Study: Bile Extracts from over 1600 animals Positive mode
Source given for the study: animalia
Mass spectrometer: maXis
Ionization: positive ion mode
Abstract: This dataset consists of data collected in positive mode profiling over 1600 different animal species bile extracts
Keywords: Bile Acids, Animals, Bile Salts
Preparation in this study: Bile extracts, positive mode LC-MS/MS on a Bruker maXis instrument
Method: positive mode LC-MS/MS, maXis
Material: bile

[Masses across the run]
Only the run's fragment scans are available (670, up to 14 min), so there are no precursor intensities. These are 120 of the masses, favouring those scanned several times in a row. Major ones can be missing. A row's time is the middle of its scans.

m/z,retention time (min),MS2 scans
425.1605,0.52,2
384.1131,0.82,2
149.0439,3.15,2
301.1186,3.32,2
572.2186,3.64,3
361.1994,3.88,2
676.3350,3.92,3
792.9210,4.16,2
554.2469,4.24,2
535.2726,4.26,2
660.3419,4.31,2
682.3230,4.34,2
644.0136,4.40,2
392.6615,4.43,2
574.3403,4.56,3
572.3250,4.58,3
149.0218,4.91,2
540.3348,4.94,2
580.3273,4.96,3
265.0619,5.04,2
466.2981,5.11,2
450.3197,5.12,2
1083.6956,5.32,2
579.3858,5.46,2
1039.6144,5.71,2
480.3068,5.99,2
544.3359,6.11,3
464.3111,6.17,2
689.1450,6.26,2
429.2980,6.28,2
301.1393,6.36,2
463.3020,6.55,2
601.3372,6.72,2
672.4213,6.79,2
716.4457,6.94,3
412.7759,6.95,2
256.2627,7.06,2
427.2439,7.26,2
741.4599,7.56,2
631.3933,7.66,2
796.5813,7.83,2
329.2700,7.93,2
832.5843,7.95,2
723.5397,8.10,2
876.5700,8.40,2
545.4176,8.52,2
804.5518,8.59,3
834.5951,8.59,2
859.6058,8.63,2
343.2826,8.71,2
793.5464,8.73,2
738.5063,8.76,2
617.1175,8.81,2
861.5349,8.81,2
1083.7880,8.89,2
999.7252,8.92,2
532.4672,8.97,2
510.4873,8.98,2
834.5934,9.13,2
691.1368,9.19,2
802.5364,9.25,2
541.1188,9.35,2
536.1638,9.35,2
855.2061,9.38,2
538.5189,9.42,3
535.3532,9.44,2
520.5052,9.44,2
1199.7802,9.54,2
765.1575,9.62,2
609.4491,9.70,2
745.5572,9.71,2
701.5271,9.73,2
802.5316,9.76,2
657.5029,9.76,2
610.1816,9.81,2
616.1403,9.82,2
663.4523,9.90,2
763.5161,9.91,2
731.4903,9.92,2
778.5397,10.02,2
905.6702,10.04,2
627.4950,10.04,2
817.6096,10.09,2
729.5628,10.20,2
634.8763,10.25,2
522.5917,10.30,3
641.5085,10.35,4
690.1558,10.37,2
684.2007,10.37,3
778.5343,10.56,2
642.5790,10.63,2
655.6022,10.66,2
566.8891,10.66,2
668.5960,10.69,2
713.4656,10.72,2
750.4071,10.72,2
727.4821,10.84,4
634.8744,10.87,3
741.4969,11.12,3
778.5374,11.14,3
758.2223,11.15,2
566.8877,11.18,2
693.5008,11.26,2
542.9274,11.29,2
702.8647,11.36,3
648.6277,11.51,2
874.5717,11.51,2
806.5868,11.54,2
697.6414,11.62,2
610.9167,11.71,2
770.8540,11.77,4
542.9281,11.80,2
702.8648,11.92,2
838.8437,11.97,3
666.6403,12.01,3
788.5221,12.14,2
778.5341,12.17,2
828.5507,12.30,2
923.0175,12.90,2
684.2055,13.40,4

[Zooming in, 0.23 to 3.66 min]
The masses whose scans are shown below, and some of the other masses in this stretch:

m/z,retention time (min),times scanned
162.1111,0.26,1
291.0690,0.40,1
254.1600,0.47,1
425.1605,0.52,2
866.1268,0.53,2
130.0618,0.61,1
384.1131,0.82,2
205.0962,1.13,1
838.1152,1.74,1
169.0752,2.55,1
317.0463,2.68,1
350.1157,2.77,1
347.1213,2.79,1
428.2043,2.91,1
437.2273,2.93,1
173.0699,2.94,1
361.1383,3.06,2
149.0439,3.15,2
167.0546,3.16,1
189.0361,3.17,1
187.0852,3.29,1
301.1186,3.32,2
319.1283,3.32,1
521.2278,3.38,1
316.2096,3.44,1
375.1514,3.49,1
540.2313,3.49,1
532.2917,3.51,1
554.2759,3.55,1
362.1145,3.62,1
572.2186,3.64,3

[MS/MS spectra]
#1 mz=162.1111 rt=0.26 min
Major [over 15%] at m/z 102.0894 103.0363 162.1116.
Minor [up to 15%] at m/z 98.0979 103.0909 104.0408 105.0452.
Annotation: Mass differences fit C3H9N to 103.0363, C2H4O2 to 102.0894. Composition C7H16NO3+; not identified further. This scan alone may not settle the call. Much of the strong signal is not assigned to this ion.

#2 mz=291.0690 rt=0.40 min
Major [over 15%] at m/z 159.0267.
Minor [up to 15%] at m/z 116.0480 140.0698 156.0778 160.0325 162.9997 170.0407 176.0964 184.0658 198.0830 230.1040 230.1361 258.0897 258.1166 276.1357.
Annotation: Mass differences fit C5H8O4 to 159.0267. Tentative composition C10H12N4NaO5+.
Structure candidates for C10H12N4O5 [M+Na]+, most likely first:
- Inosine, O=c1nc[nH]c2c1ncn2C1OC(CO)C(O)C1O, p=0.28
- something else, p=0.72

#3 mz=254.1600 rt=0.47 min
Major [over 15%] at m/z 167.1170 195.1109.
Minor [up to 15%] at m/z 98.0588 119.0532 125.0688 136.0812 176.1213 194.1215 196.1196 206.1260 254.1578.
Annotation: [M+H]+ of C11H19N5O2; a weak lead is Verpacamide A, NC(N)=NCCCC1NC(=O)C2CCCN2C1=O or something close to it. This scan alone may not settle the call.

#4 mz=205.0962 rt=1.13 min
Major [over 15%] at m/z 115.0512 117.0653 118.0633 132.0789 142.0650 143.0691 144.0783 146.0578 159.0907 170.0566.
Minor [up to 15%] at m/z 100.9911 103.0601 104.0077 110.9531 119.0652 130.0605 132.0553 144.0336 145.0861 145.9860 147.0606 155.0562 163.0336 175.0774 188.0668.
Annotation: Mass differences fit CH2O2 to 159.0907. Composition C11H13N2O2+; not identified further. This scan alone may not settle the call.

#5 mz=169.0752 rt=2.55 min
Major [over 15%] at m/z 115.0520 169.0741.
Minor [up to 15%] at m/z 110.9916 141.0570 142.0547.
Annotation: Composition C11H9N2+; not identified further. This scan alone may not settle the call.

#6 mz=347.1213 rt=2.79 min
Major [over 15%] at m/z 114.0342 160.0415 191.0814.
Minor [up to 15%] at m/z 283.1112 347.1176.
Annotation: Tentative composition C17H19N2O6+. This scan alone may not settle the call. Much of the strong signal is not assigned to this ion.

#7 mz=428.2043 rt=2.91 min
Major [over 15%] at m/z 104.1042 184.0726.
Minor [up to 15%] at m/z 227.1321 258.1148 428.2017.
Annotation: A weak lead: LPC 9:1;O2, C17H34NO9P, [M+H]+. Another ion of the same compound would help confirm this.

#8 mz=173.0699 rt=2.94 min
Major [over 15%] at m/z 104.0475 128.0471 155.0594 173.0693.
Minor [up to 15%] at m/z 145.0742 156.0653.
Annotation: Mass differences fit H2O to 155.0594, CH3NO to 128.0471. Formula candidates: C10H9N2O+ 0.96. If right, neutral C10H8N2O, [M+H]+.

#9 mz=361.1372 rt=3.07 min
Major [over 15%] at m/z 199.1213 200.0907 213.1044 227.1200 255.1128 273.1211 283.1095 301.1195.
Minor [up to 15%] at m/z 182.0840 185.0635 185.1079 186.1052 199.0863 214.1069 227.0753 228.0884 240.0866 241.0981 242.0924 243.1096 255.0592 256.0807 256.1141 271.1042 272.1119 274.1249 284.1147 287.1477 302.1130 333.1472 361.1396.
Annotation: Ion C18H21N2O6+, likely [M+H]+ of C18H20N2O6; structure open. This scan alone may not settle the call.

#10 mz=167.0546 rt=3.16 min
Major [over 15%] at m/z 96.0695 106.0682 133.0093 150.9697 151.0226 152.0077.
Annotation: Tentative composition C5H11O6+. This scan alone may not settle the call. Much of the strong signal is not assigned to this ion.

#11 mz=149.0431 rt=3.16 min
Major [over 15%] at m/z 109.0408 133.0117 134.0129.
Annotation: Tentative composition C5H9O5+. Another ion of the same compound would help confirm this.

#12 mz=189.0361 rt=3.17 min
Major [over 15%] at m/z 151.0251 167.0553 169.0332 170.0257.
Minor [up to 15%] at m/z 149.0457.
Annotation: Tentative composition C5H10NaO6+. Another ion of the same compound would help confirm this. Much of the strong signal is not assigned to this ion.

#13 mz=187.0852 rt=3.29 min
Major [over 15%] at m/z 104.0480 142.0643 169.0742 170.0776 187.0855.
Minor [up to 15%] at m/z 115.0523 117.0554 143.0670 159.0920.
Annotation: Mass differences fit H2O to 169.0742, CH3NO to 142.0643. Tentative composition C11H11N2O+. Another ion of the same compound would help confirm this.

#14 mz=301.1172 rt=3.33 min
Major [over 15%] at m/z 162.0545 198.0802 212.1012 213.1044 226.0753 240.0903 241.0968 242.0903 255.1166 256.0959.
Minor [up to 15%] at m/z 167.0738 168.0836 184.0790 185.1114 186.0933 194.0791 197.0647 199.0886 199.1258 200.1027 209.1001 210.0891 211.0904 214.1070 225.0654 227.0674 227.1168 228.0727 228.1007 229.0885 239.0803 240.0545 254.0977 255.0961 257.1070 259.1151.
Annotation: Mass differences fit CH3NO to 256.0959, C2H4O2 to 241.0968, C2H2O3 to 227.1168. Composition C16H17N2O4+; not identified further. This scan alone may not settle the call.

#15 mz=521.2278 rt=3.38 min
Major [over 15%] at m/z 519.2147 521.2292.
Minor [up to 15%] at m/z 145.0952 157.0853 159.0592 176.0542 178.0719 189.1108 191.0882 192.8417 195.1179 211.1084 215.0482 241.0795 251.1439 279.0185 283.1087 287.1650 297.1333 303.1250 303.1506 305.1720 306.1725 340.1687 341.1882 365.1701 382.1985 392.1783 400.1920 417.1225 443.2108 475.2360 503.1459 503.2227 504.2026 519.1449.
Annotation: By mass alone: 157.0853 C8H13O3+, 145.0952 C6H13N2O2+.

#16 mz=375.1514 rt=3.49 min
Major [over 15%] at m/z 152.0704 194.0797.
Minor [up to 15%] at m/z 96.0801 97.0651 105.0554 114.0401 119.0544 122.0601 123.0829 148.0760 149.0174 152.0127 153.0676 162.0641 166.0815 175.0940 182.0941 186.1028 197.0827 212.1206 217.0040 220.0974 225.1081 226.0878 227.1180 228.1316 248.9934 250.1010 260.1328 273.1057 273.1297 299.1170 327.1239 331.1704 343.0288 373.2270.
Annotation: By mass alone: 152.0704 C8H10NO2+, 122.0601 C7H8NO+, 97.0651 C6H9O+, 96.0801 C6H10N+.

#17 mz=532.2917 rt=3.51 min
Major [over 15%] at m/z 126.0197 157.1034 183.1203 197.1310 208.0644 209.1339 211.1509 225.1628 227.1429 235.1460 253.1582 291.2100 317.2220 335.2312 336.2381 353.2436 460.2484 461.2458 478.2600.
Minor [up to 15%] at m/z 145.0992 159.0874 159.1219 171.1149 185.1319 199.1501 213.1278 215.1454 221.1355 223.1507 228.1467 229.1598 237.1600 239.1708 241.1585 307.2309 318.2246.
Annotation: Mass differences fit 3 H2O to 478.2600. Fragment formulas: 460.2484 C26H38NO4S+, 336.2381 C16H34NO6+, 253.1582 C18H21O+, 227.1429 C16H19O+, 211.1509 C13H23S+, 197.1310 C15H17+. Ion C26H46NO8S+, likely [M+H]+ of C26H45NO8S; structure open. Likely class: Steroids and steroid derivatives.
Structure candidates for C26H45NO8S [M+H]+, most likely first:
- CC(CCC(=O)NCCS(=O)(=O)O)C1CCC2(O)C3C(O)CC4CC(O)CC(O)C4(C)C3CCC12C, p=0.04
- CC(CCC(=O)NCCS(=O)(=O)O)C1CCC2C3C(O)C(O)C4CC(O)CCC4(C)C3CC(O)C12C (in silico), p=0.03
- CC(CCC(=O)NCCS(=O)(=O)O)C1CCC2C3C(O)CC4CC(O)CC(O)C4(C)C3CC(O)C12C (in silico), p=0.03
- something else, p=0.90

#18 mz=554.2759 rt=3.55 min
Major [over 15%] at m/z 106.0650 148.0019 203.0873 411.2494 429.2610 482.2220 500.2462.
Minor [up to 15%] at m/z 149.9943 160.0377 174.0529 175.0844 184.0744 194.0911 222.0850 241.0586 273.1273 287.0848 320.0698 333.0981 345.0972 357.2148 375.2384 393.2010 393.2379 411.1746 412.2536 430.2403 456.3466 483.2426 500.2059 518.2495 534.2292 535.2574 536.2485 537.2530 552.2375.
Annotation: Elutes with scan 17, and together they fit one molecule, C26H45NO8S, as [M+H]+ there and [M+Na]+ here. So this ion is probably C26H45NNaO8S+.

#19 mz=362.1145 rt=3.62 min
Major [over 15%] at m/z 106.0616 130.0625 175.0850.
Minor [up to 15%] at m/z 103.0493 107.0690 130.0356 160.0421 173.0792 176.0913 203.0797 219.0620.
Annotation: Formula candidates: C17H20N3O4S+ 0.09.

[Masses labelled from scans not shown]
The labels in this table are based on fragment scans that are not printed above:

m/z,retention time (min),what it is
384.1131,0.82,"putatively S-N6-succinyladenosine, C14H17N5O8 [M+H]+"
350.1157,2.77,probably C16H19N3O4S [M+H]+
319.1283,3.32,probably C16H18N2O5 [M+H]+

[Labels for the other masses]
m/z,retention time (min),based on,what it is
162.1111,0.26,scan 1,probably C7H16NO3+ (the spectrum may be mixed)
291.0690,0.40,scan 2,tentatively C10H12N4NaO5+
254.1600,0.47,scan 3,"tentatively Verpacamide A or an isomer, C11H19N5O2 [M+H]+"
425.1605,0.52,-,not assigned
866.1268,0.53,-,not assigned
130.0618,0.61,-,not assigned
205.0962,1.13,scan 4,probably C11H13N2O2+
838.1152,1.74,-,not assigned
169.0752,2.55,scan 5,probably C11H9N2+
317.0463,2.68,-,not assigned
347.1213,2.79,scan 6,tentatively C17H19N2O6+ (the spectrum may be mixed)
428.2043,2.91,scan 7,"tentatively LPC 9:1;O2, C17H34NO9P [M+H]+"
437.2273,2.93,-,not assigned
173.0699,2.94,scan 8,not assigned
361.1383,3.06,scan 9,probably C18H20N2O6 [M+H]+
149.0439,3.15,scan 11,tentatively C5H9O5+
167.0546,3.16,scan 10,tentatively C5H11O6+ (the spectrum may be mixed)
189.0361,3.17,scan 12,tentatively C5H10NaO6+ (the spectrum may be mixed)
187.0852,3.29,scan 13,tentatively C11H11N2O+
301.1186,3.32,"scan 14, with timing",probably [M+H-H2O]+ of the molecule that gives 319.1283 (C16H18N2O5)
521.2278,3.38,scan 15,not assigned
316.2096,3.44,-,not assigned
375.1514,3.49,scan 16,not assigned
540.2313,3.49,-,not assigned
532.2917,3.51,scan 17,probably C26H45NO8S [M+H]+
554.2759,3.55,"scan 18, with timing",probably [M+Na]+ of the molecule that gives 532.2917 (C26H45NO8S)
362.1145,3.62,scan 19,not assigned
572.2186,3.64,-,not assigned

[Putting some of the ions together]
- At 3.32 min, 2 masses probably come from one molecule, C16H18N2O5: 319.1283 [M+H]+ and 301.1186 [M+H-H2O]+.
- At 3.51 min, 2 masses probably come from one molecule, C26H45NO8S: 532.2917 [M+H]+ and 554.2759 [M+Na]+.